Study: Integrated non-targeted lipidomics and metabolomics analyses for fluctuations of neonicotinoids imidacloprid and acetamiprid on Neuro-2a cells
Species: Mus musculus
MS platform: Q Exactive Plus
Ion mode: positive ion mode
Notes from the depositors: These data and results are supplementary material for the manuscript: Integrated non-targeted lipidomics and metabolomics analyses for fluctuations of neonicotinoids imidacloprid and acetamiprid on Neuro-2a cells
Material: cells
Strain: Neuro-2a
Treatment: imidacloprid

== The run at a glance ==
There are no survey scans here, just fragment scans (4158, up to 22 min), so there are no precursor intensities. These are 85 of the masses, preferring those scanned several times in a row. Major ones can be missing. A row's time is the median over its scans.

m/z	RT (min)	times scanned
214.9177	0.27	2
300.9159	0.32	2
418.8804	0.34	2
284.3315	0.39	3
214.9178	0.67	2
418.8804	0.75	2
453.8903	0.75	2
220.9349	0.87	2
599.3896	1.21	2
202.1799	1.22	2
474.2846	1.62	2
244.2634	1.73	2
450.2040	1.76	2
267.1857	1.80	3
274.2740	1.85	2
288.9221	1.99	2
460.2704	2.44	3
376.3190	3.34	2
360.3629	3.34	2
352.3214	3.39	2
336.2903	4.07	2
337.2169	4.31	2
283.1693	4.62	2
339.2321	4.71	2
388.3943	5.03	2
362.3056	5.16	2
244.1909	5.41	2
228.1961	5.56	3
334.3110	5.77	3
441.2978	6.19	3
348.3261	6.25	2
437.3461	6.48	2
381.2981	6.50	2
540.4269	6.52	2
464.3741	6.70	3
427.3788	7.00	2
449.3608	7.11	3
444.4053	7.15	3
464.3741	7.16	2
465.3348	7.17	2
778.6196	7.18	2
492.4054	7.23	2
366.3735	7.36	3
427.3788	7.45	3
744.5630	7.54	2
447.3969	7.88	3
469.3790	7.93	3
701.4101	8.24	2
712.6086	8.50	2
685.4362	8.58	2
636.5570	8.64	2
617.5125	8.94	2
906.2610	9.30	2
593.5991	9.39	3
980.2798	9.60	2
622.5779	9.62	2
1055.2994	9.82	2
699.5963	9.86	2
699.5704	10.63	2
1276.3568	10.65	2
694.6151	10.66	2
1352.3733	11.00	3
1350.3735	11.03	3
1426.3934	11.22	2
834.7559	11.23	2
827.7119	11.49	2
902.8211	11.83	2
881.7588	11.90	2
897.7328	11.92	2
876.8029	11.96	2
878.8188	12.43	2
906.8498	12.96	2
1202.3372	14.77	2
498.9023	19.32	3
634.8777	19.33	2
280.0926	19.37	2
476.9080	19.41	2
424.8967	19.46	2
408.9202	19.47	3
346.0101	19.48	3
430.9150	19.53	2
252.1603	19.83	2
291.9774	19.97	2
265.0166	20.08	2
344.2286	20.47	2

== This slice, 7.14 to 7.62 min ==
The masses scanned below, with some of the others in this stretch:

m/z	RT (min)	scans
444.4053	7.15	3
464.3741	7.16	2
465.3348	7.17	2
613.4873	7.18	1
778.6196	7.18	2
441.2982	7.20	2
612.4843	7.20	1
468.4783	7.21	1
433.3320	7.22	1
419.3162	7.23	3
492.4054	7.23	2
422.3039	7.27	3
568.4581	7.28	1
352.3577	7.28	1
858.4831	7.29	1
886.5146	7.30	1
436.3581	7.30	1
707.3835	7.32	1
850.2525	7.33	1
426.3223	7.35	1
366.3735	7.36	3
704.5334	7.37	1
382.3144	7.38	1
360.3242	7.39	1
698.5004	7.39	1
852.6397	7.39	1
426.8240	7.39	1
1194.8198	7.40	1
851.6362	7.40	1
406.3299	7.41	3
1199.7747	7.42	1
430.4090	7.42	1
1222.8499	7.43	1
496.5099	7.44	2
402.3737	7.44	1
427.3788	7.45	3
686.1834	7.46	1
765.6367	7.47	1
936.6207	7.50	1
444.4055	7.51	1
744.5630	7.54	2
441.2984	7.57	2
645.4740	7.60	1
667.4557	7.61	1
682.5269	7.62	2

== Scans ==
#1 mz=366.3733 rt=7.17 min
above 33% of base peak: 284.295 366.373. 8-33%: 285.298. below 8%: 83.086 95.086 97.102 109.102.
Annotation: Ion C24H48NO+, likely [M+H]+ of C24H47NO; structure open. (p = 0.92).
Structure candidates for C24H47NO [M+H]+, most likely first: N-cyclohexyloctadecanamide, CCCCCCCCCCCCCCCCCC(=O)NC1CCCCC1 (49%) | something else (51%)
Fragment ions: 83.086 = C6H11+ | 95.086 = C7H11+ | 97.102 = C7H13+ | 109.102 = C8H13+ | 284.295 = C18H38NO+ (loss of C6H10) | 366.373 = C24H48NO+ (precursor)

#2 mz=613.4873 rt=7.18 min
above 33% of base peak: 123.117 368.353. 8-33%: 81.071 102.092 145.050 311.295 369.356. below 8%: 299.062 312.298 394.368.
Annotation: Fragments with one fitting formula: 102.092 C5H12NO+, 81.071 C6H9+. Formula: undetermined. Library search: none.

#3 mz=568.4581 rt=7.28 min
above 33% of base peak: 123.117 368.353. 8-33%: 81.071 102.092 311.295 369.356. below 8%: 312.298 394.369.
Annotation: Ion C33H62NO6+, likely [M+H]+ of C33H61NO6; structure open. (p = 0.97).
Structure candidates for C33H61NO6 [M+H]+, most likely first: CCCCCCCCCCCCCCCCCC(=O)OCCN1C(C)(C)CC(OC(=O)CCC(=O)O)CC1(C)C (in silico) (22%) | something else (78%)
Fragment ions: 81.071 = C6H9+ | 102.092 = C5H12NO+ | 311.295 = C20H39O2+ | 368.353 = C23H46NO2+ | 394.369 = C25H48NO2+

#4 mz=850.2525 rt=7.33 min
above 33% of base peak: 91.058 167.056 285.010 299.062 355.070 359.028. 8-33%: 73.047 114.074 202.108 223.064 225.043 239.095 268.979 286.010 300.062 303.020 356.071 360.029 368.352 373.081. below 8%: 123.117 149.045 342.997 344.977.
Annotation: Reads as siloxane background ion. (p = 0.95)

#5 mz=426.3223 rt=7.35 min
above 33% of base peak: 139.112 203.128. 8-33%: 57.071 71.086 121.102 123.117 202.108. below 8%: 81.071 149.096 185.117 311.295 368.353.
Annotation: Level 4: C24H44NO5+.
Fragment ions: 57.071 = C4H9+ | 71.086 = C5H11+ | 81.071 = C6H9+ | 121.102 = C9H13+ | 139.112 = C9H15O+ | 149.096 = C10H13O+ | 185.117 = C10H17O3+ | 202.108 = C9H16NO4+ | 203.128 = C10H19O4+ | 311.295 = C20H39O2+

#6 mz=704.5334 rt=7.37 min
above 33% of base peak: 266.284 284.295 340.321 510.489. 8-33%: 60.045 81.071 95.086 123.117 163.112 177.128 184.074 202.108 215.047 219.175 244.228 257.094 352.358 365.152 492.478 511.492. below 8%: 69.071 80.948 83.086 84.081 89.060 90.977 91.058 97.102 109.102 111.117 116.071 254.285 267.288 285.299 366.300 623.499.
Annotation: Likely Alpha-Galactouronosylceramide II, CCCCCCCCCCCCCCCC(O)C(COC1OC(C(=O)O)C(O)C(O)C1O)NC(=O)C(O)CCCCCCCCCCCC or a close isomer (C38H73NO10, [M+H]+). (p = 0.70).
Fragment ions: 60.045 = C2H6NO+ | 69.071 = C5H9+ | 81.071 = C6H9+ | 83.086 = C6H11+ | 84.081 = C5H10N+ | 95.086 = C7H11+ | 97.102 = C7H13+ | 109.102 = C8H13+ | 111.117 = C8H15+ | 116.071 = C5H10NO2+ | 163.112 = C11H15O+ | 177.128 = C12H17O+ | 202.108 = C9H16NO4+ | 219.175 = C15H23O+ | 244.228 = C14H30NO2+ | 254.285 = C17H36N+ | 266.284 = C18H36N+ | 284.295 = C18H38NO+ | 340.321 = C21H42NO2+ | 352.358 = C23H46NO+ | 492.478 = C32H62NO2+ | 510.489 = C32H64NO3+

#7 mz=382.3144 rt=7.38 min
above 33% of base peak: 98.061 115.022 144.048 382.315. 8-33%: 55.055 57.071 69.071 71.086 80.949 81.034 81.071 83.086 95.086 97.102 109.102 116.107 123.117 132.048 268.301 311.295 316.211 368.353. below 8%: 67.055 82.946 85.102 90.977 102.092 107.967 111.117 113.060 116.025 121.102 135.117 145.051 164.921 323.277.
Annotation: Fragments with one fitting formula: 135.117 C10H15+, 121.102 C9H13+, 116.107 C6H14NO+, 111.117 C8H15+, 109.102 C8H13+, 102.092 C5H12NO+, 98.061 C5H8NO+, 97.102 C7H13+, 95.086 C7H11+, 85.102 C6H13+, 83.086 C6H11+, 81.071 C6H9+, 81.034 C5H5O+, 71.086 C5H11+, 69.071 C5H9+, 67.055 C5H7+, 57.071 C4H9+, 55.055 C4H7+. Ranked ion formulas (unconfirmed): C23H44NOS+, score 0.48. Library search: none.

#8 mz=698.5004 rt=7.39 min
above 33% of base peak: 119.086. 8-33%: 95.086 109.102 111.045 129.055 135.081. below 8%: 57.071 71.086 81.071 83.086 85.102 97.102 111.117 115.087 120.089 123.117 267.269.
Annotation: Ion formula probably C42H68NO7+. (p = 0.52).
Structure candidates for C42H64O7 [M+NH4]+, most likely first: CCCCCCCCCCCCCCCCCC(=O)OCC(O)C1OC(c2ccc(C)c(C)c2)OC2COC(c3ccc(C)c(C)c3)OC21 (14%) | something else (86%)
Fragment ions: 57.071 = C4H9+ | 71.086 = C5H11+ | 81.071 = C6H9+ | 83.086 = C6H11+ | 85.102 = C6H13+ | 95.086 = C7H11+ | 97.102 = C7H13+ | 109.102 = C8H13+ | 111.045 = C6H7O2+ | 111.117 = C8H15+ | 119.086 = C9H11+ | 129.055 = C6H9O3+ | 135.081 = C9H11O+ | 267.269 = C18H35O+

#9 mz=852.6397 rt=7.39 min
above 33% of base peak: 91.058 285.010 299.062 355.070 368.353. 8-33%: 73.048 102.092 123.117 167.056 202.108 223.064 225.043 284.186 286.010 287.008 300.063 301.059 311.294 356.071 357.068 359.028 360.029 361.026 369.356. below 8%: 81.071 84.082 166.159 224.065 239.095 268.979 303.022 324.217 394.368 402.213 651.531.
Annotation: Fragments with one fitting formula: 166.159 C11H20N+, 102.092 C5H12NO+, 84.082 C5H10N+. Formula: undetermined. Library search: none.

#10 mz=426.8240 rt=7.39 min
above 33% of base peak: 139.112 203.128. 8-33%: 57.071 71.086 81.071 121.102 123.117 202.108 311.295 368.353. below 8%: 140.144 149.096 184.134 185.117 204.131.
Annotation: Fragments with one fitting formula: 121.102 C9H13+, 81.071 C6H9+, 71.086 C5H11+, 57.071 C4H9+. Formula: undetermined. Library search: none.

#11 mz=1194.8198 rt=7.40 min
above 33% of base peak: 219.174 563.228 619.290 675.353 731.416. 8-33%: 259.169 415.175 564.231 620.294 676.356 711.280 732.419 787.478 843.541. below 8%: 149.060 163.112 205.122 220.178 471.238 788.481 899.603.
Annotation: Ion formula probably C73H112NO12+.

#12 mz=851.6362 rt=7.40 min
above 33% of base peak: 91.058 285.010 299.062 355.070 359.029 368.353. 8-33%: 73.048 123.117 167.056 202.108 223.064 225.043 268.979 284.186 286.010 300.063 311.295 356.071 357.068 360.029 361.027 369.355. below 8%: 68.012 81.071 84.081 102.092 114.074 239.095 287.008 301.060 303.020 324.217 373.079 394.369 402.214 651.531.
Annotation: Fragments with one fitting formula: 102.092 C5H12NO+, 84.081 C5H10N+. Formula: undetermined. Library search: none.

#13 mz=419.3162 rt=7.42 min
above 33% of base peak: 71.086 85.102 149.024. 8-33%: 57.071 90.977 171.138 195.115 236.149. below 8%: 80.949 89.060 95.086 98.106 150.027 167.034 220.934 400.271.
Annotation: Ranked ion formulas (unconfirmed): C26H43O4+, score 0.76. If C26H43O4+: assigned product ions: 171.138 C10H19O2+, 167.034 C8H7O4+, 149.024 C8H5O3+, 95.086 C7H11+, 85.102 C6H13+, 71.086 C5H11+, 57.071 C4H9+. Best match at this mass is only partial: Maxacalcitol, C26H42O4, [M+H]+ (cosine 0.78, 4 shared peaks).

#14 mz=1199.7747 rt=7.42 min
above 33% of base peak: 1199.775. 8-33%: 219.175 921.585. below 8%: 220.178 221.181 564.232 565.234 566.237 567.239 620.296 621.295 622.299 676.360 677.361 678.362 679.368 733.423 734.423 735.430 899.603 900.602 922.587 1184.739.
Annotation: Ion formula probably C73H108NaO12+.

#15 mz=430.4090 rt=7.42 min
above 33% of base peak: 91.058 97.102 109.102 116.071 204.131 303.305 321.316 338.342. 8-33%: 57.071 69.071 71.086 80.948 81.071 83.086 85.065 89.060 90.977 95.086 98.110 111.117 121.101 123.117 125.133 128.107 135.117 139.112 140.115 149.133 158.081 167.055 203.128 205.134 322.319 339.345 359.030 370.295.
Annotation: Fragments with one fitting formula: 149.133 C11H17+, 135.117 C10H15+, 125.133 C9H17+, 121.101 C9H13+, 116.071 C5H10NO2+, 111.117 C8H15+, 109.102 C8H13+, 97.102 C7H13+, 95.086 C7H11+, 89.060 C4H9O2+, 85.065 C5H9O+, 83.086 C6H11+, 81.071 C6H9+, 71.086 C5H11+, 69.071 C5H9+. Formula: undetermined. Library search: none.

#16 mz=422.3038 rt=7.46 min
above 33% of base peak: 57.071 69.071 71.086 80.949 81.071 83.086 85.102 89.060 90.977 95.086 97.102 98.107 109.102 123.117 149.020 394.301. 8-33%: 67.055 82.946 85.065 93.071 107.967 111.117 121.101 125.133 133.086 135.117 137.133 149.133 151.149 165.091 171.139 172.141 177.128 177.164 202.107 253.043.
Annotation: Fragments with one fitting formula: 171.139 C10H19O2+, 151.149 C11H19+, 149.133 C11H17+, 137.133 C10H17+, 135.117 C10H15+, 125.133 C9H17+, 121.101 C9H13+, 111.117 C8H15+, 109.102 C8H13+, 97.102 C7H13+, 95.086 C7H11+, 93.071 C7H9+, 89.060 C4H9O2+, 85.102 C6H13+, 85.065 C5H9O+, 83.086 C6H11+, 81.071 C6H9+, 71.086 C5H11+, 69.071 C5H9+, 67.055 C5H7+, 57.071 C4H9+. Formula: undetermined. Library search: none.

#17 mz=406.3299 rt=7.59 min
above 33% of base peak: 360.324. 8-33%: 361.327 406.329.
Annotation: Ion formula probably C23H45NNaO3+. A better scan would help confirm this. (p = 0.70).
Structure candidates for C23H45NO3 [M+Na]+, most likely first: Serinolamide A, CCCCCCCCCCCCCC=CCCC(=O)N(C)C(CO)COC (16%) | something else (84%)
Fragment ions: 360.324 = C22H43NNaO+ (loss of CH2O2) | 406.329 = C23H45NNaO3+ (precursor)

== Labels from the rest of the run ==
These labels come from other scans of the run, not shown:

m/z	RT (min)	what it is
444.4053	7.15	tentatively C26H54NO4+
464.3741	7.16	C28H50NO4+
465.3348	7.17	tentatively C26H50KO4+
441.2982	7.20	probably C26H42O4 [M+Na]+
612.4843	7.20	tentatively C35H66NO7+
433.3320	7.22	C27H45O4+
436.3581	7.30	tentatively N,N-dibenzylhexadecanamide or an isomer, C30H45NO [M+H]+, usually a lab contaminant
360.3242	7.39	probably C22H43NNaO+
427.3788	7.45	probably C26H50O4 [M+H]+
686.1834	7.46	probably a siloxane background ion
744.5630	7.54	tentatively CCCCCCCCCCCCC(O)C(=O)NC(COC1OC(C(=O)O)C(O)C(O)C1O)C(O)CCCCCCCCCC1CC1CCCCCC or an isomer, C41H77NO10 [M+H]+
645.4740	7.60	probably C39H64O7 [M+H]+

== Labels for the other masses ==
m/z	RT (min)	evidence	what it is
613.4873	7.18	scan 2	unlabelled
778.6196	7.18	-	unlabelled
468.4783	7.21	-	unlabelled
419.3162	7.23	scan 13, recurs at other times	unlabelled (perhaps background, or a peak's tail)
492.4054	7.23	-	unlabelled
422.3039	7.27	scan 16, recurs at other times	unlabelled (perhaps background, or a peak's tail)
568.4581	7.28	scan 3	probably C33H61NO6 [M+H]+
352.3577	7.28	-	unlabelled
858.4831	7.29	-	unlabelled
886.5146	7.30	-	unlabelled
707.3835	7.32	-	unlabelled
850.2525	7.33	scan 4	probably a siloxane background ion
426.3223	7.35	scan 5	C24H44NO5+
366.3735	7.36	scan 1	probably C24H47NO [M+H]+
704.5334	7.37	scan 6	likely Alpha-Galactouronosylceramide II or an isomer, C38H73NO10 [M+H]+
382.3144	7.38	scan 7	unlabelled
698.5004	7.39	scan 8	tentatively C42H68NO7+
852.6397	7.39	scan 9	unlabelled
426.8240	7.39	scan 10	unlabelled
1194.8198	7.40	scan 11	tentatively C73H112NO12+
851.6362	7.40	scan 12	unlabelled
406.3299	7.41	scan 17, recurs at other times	tentatively C23H45NNaO3+ (perhaps background, or a peak's tail)
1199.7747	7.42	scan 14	tentatively C73H108NaO12+
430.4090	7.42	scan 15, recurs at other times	unlabelled (perhaps background, or a peak's tail)
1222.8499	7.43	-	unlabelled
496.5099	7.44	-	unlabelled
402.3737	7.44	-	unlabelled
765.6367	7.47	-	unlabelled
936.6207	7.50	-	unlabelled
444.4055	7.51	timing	probably [M+NH4]+ of the molecule that gives 427.3788 (C26H50O4)
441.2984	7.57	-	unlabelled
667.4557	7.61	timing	probably [M+Na]+ of the molecule that gives 645.4740 (C39H64O7)
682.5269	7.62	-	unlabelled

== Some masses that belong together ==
- At 7.45 min, 2 masses probably come from one molecule, C26H50O4: 427.3788 [M+H]+ and 444.4055 [M+NH4]+.
- At 7.60 min, 2 masses probably come from one molecule, C39H64O7: 645.4740 [M+H]+ and 667.4557 [M+Na]+.